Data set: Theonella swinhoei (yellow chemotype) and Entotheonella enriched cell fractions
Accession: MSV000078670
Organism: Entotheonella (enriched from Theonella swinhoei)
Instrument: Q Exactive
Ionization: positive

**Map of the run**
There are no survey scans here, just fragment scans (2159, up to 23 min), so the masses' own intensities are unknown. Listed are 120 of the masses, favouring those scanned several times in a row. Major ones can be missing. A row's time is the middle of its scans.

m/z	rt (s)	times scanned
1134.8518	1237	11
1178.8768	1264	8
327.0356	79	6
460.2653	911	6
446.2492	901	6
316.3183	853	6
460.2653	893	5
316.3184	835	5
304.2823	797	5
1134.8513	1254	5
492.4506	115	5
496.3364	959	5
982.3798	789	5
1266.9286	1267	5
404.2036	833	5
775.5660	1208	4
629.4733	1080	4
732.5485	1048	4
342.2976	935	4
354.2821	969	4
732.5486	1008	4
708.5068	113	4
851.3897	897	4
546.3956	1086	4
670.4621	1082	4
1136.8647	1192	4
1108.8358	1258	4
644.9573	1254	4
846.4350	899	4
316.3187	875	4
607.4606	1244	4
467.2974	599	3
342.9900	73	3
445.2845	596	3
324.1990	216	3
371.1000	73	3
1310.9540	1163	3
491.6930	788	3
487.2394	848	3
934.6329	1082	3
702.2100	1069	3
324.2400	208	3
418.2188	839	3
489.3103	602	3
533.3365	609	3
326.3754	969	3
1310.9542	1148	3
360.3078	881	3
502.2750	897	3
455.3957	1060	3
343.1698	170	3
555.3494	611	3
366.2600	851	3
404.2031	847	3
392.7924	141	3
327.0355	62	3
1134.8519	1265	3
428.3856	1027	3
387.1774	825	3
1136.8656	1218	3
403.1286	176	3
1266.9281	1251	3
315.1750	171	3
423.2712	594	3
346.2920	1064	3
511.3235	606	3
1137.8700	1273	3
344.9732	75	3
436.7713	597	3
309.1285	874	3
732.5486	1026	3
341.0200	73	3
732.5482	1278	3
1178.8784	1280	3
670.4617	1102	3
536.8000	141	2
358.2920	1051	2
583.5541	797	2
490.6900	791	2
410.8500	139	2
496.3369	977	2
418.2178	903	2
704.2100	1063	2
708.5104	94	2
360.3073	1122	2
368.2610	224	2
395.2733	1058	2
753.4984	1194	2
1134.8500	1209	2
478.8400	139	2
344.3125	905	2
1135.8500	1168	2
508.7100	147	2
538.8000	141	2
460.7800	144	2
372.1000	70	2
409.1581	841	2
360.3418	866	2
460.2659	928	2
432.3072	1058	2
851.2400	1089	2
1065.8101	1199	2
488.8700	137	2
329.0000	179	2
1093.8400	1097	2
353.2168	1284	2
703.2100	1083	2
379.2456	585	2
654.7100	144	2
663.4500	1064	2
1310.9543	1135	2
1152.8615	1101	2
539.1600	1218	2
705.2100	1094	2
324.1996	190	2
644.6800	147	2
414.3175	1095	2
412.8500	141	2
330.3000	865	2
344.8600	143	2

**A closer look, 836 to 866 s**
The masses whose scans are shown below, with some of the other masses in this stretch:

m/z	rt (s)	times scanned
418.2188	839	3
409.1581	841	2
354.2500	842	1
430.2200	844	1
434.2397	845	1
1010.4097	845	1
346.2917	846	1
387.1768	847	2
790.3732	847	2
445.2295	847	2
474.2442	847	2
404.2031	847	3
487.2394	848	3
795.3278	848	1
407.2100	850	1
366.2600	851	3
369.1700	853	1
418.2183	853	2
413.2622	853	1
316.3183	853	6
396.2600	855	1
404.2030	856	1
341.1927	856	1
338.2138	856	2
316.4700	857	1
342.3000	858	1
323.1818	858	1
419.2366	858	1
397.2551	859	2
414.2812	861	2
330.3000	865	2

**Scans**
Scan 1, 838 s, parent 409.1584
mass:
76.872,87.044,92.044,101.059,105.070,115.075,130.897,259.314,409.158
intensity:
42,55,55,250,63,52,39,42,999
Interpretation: Tentative composition C22H26NaO6+.
Peaks: m/z 87.044 C4H7O2+; m/z 101.059 C5H9O2+; m/z 105.070 C8H9+; m/z 115.075 C6H11O2+; m/z 409.158 C22H26NaO6+ (precursor)

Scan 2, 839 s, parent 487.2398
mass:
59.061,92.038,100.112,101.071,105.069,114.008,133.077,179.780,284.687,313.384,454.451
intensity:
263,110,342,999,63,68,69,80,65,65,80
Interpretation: Fragments with one fitting formula: 105.069 C8H9+, 101.071 C4H9N2O+, 100.112 C6H14N+, 59.061 C2H7N2+.

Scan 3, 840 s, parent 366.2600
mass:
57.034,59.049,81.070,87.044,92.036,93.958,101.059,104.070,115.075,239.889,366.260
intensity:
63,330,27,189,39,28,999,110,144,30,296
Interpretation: Ranked ion formulas (unconfirmed): C21H36NO4+, score 0.73. Top candidate: [M+H]+ of C21H35NO4. Under C21H36NO4+: assigned ions: 115.075 C6H11O2+, 104.070 C4H10NO2+, 101.059 C5H9O2+, 87.044 C4H7O2+, 59.049 C3H7O+, 57.034 C3H5O+.

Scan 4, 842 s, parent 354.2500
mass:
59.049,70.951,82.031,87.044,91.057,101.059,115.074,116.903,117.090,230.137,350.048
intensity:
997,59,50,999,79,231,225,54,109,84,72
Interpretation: Fragments with one fitting formula: 117.090 C6H13O2+, 115.074 C6H11O2+, 101.059 C5H9O2+, 87.044 C4H7O2+, 59.049 C3H7O+.

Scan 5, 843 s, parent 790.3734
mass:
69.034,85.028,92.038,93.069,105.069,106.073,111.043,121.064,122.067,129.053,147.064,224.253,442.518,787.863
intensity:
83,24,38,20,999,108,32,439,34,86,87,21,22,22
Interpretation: C44H56NO12+; most likely C22H26O6 as [2M+NH4]+. No structure assigned. This ion alone may not settle the call.
Peaks: m/z 69.034 C4H5O+; m/z 105.069 C8H9+; m/z 121.064 C8H9O+; m/z 129.053 C6H9O3+; m/z 147.064 C6H11O4+

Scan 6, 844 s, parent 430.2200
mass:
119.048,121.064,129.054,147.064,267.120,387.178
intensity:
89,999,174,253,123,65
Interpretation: Ranked ion formulas (unconfirmed): C24H32NO6+, score 0.58. Under C24H32NO6+: fragments: 387.178 C22H27O6+, 267.120 C14H19O5+, 147.064 C6H11O4+, 129.054 C6H9O3+, 121.064 C8H9O+, 119.048 C8H7O+.

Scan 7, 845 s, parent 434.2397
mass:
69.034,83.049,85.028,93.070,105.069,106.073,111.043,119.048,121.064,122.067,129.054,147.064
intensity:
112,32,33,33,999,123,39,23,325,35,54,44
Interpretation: Ranked ion formulas (unconfirmed): C26H32N3O3+, score 0.78. Top candidate: [M+H]+ of C26H31N3O3. Under C26H32N3O3+: fragment formulas: 129.054 C6H9O3+, 121.064 C8H9O+, 105.069 C8H9+, 69.034 C4H5O+.

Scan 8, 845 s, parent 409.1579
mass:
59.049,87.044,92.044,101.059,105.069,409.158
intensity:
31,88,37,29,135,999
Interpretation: C22H26NaO6+; most likely C22H26O6 as [M+Na]+. No structure assigned. This ion alone may not settle the call.
Peaks: m/z 59.049 C3H7O+; m/z 87.044 C4H7O2+; m/z 101.059 C5H9O2+; m/z 105.069 C8H9+; m/z 409.158 C22H26NaO6+ (precursor)

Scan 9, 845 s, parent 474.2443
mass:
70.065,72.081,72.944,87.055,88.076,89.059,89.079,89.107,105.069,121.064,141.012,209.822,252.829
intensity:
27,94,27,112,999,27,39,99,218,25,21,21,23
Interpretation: Fragments with one fitting formula: 105.069 C8H9+, 89.107 C4H13N2+, 88.076 C4H10NO+, 87.055 C3H7N2O+, 72.081 C4H10N+.

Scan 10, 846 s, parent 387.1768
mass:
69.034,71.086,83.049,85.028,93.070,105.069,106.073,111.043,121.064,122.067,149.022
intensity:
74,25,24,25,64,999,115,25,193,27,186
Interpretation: Elutes with scan 5, and together they fit one molecule, C22H26O6, as [2M+NH4]+ there and [M+H]+ here. So this ion is probably C22H27O6+.
Peaks: m/z 69.034 C4H5O+; m/z 93.070 C7H9+; m/z 105.069 C8H9+; m/z 121.064 C8H9O+; m/z 149.022 C8H5O3+

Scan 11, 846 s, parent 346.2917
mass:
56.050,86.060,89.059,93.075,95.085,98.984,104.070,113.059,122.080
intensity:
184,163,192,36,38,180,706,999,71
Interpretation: Tentative composition C19H40NO4+.
Peaks: m/z 56.050 C3H6N+; m/z 86.060 C4H8NO+; m/z 104.070 C4H10NO2+; m/z 113.059 C6H9O2+; m/z 122.080 C4H12NO3+

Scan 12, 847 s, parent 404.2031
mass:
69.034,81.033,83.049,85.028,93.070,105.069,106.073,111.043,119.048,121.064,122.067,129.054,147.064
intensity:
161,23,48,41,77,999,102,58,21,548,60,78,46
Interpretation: Elutes with scan 5, and together they fit one molecule, C22H26O6, as [2M+NH4]+ there and [M+NH4]+ here. So this ion is probably C22H30NO6+.
Ranked candidates for C22H26O6 [M+NH4]+: Cc1ccc(C2OC3COC(c4ccc(C)cc4)OC3C(C(O)CO)O2)cc1 (0.47); Cc1ccc(C2OCC(C(O)C(O)C3COC(c4ccc(C)cc4)O3)O2)cc1 (0.09); Cc1ccccc1C1OC2COC(c3ccccc3C)OC2C(C(O)CO)O1 (0.04); Cc1ccc(C2OCC(C3OC(c4ccc(C)cc4)OC3C(O)CO)O2)cc1 (0.03); none of these (0.37)
Peaks: m/z 69.034 C4H5O+; m/z 83.049 C5H7O+; m/z 85.028 C4H5O2+; m/z 93.070 C7H9+; m/z 105.069 C8H9+; m/z 111.043 C6H7O2+; m/z 121.064 C8H9O+; m/z 129.054 C6H9O3+; m/z 147.064 C6H11O4+

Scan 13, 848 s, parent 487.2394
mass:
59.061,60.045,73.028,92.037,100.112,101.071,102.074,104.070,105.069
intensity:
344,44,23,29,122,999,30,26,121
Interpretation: Ranked ion formulas (unconfirmed): C26H35N2O7+, score 0.62. Under C26H35N2O7+: fragments: 105.069 C8H9+, 101.071 C4H9N2O+, 100.112 C6H14N+, 60.045 C2H6NO+, 59.061 C2H7N2+.

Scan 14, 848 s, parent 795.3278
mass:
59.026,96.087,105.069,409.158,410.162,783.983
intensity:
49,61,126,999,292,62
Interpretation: Elutes with scan 5, and together they fit one molecule, C22H26O6, as [2M+NH4]+ there and [2M+Na]+ here. So this ion is probably C44H52NaO12+.
Peaks: m/z 105.069 C8H9+; m/z 409.158 C22H26NaO6+

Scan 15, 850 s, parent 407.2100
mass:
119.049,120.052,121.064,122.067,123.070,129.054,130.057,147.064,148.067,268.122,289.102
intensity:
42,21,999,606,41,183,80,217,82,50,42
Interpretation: Ranked ion formulas (unconfirmed): C16H31N4O8+, score 0.10. Fragments with one fitting formula: 129.054 C6H9O3+, 121.064 C8H9O+.

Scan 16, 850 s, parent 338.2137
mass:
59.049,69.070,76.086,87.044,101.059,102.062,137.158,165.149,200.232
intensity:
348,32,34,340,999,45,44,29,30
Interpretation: Tentative composition C15H32NO7+.
Ranked candidates for C15H28O7 [M+NH4]+: 2-[2-[2-(2-acetyloxypropoxy)propoxy]propoxy]ethyl acetate, CC(=O)OCCOCC(C)OCC(C)OCC(C)OC(C)=O (0.15); none of these (0.85)
Peaks: m/z 59.049 C3H7O+; m/z 87.044 C4H7O2+; m/z 101.059 C5H9O2+

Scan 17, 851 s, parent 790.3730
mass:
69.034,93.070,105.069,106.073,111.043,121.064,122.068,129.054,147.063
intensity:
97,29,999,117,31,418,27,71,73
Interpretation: C44H56NO12+; most likely C22H26O6 as [2M+NH4]+. No structure assigned. This ion alone may not settle the call.
Peaks: m/z 69.034 C4H5O+; m/z 105.069 C8H9+; m/z 121.064 C8H9O+; m/z 129.054 C6H9O3+

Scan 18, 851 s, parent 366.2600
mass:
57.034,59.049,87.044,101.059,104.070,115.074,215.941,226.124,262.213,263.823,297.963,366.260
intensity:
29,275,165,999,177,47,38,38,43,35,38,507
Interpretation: Ranked ion formulas (unconfirmed): C21H36NO4+, score 0.75. Top candidate: [M+H]+ of C21H35NO4. Under C21H36NO4+: fragments: 115.074 C6H11O2+, 104.070 C4H10NO2+, 101.059 C5H9O2+, 87.044 C4H7O2+, 59.049 C3H7O+.

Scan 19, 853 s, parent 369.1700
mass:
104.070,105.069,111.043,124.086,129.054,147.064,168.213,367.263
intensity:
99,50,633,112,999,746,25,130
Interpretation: Fragments with one fitting formula: 129.054 C6H9O3+, 124.086 C6H10N3+, 111.043 C6H7O2+, 105.069 C8H9+, 104.070 C4H10NO2+.

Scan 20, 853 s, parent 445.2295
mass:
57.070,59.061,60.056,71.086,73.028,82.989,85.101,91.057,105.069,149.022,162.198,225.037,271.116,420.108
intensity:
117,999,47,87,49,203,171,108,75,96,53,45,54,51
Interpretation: The ion is C24H33N2O6+. This ion alone may not settle the call.
Peaks: m/z 57.070 C4H9+; m/z 59.061 C2H7N2+; m/z 71.086 C5H11+; m/z 73.028 C3H5O2+; m/z 85.101 C6H13+; m/z 105.069 C8H9+; m/z 149.022 C8H5O3+; m/z 225.037 C10H9O6+; m/z 271.116 C13H19O6+

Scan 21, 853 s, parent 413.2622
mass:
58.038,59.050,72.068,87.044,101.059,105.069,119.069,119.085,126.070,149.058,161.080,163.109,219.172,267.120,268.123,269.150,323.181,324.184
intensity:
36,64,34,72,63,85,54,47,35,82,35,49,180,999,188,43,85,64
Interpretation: Fragments with one fitting formula: 119.069 C5H11O3+, 105.069 C8H9+, 101.059 C5H9O2+, 87.044 C4H7O2+.

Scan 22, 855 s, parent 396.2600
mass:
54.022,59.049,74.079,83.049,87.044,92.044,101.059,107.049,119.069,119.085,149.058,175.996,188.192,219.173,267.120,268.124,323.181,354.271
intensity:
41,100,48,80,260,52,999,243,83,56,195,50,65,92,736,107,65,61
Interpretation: Fragments with one fitting formula: 119.085 C9H11+, 119.069 C5H11O3+, 107.049 C7H7O+, 101.059 C5H9O2+, 87.044 C4H7O2+, 83.049 C5H7O+, 59.049 C3H7O+.

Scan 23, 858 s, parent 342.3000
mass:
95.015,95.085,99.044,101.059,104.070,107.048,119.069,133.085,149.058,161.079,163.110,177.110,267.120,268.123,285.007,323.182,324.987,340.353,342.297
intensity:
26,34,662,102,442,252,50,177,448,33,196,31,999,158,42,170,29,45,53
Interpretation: Fragments with one fitting formula: 107.048 C7H7O+, 104.070 C4H10NO2+, 101.059 C5H9O2+, 99.044 C5H7O2+.

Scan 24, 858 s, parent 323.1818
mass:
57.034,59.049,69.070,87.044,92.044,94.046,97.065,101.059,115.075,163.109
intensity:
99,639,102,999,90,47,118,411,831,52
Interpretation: Ranked ion formulas (unconfirmed): C18H27O5+, score 0.40. Fragments with one fitting formula: 115.075 C6H11O2+, 101.059 C5H9O2+, 97.065 C6H9O+, 87.044 C4H7O2+, 69.070 C5H9+, 59.049 C3H7O+, 57.034 C3H5O+.

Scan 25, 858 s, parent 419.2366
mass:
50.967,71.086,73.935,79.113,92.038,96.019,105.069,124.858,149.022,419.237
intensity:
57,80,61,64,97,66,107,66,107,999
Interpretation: The ion is C22H36NaO6+. This ion alone may not settle the call.

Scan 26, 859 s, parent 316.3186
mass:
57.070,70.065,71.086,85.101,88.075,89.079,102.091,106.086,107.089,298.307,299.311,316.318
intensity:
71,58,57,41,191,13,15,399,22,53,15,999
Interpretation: The ion is C19H42NO2+.
Peaks: m/z 57.070 C4H9+; m/z 71.086 C5H11+; m/z 85.101 C6H13+; m/z 298.307 C19H40NO+ (loss of H2O); m/z 316.318 C19H42NO2+ (precursor)

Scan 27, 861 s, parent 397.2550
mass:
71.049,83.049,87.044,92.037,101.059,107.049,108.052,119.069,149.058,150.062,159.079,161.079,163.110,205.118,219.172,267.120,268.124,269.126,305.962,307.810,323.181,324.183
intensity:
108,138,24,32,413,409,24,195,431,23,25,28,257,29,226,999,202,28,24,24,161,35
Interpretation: [M+H]+ of C22H36O6; best candidate, uncertain: CC(C)(C)c1cc(CCC(=O)OCC(CO)(CO)CO)cc(C(C)(C)C)c1O.
Ranked candidates for C22H36O6 [M+H]+: CC(C)(C)c1cc(CCC(=O)OCC(CO)(CO)CO)cc(C(C)(C)C)c1O (0.70); CC(C)(C)c1cc(CCC(=O)C(O)C(CO)(CO)CO)cc(C(C)(C)C)c1O (0.03); none of these (0.27)
Peaks: m/z 71.049 C4H7O+; m/z 83.049 C5H7O+; m/z 101.059 C5H9O2+; m/z 107.049 C7H7O+; m/z 119.069 C5H11O3+; m/z 149.058 C9H9O2+; m/z 163.110 C11H15O+; m/z 219.172 C15H23O+; m/z 267.120 C14H19O5+

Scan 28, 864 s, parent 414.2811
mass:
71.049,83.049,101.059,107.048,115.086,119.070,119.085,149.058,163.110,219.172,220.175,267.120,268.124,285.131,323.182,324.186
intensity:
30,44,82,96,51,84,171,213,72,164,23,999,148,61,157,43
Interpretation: Comes out with scan 27, and together they fit one molecule, C22H36O6, as [M+H]+ there and [M+NH4]+ here. The ion is then C22H40NO6+.

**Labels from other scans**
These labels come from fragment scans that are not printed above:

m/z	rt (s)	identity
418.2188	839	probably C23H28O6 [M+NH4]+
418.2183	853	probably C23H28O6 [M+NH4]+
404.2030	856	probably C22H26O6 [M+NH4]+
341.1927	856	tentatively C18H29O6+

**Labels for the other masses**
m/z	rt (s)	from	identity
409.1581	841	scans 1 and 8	probably C22H26O6 [M+Na]+
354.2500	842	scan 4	unlabelled
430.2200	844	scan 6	unlabelled
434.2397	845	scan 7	unlabelled
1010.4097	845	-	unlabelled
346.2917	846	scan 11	tentatively C19H40NO4+
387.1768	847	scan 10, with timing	probably [M+H]+ of the molecule that gives 404.2031 (C22H26O6)
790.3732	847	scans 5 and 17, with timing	probably [2M+NH4]+ of the molecule that gives 404.2031 (C22H26O6)
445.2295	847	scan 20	probably C24H33N2O6+
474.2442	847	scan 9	unlabelled
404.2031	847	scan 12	probably C22H26O6 [M+NH4]+
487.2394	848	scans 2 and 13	unlabelled
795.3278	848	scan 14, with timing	probably [2M+Na]+ of the molecule that gives 404.2031 (C22H26O6)
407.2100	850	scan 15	unlabelled
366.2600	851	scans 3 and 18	unlabelled
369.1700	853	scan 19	unlabelled
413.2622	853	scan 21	unlabelled
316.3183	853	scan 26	C19H42NO2+
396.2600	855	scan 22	unlabelled
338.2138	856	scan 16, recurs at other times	tentatively C15H32NO7+ (perhaps background, or a peak's tail)
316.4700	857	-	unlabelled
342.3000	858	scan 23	unlabelled
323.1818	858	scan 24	unlabelled
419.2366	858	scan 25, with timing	probably [M+Na]+ of the molecule that gives 397.2551 (C22H36O6), usually a lab contaminant
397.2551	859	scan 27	tentatively CC(C)(C)c1cc(CCC(=O)OCC(CO)(CO)CO)cc(C(C)(C)C)c1O, C22H36O6 [M+H]+, usually a lab contaminant
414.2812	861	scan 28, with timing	probably [M+NH4]+ of the molecule that gives 397.2551 (C22H36O6), usually a lab contaminant
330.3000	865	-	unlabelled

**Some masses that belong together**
- At 847 s, 4 masses probably come from one molecule, C22H26O6: 404.2031 [M+NH4]+, 387.1768 [M+H]+, 795.3278 [2M+Na]+ and 790.3732 [2M+NH4]+.
- At 859 s, 3 masses probably come from one molecule, tentatively CC(C)(C)c1cc(CCC(=O)OCC(CO)(CO)CO)cc(C(C)(C)C)c1O (C22H36O6), usually a lab contaminant: 397.2551 [M+H]+, 419.2366 [M+Na]+ and 414.2812 [M+NH4]+.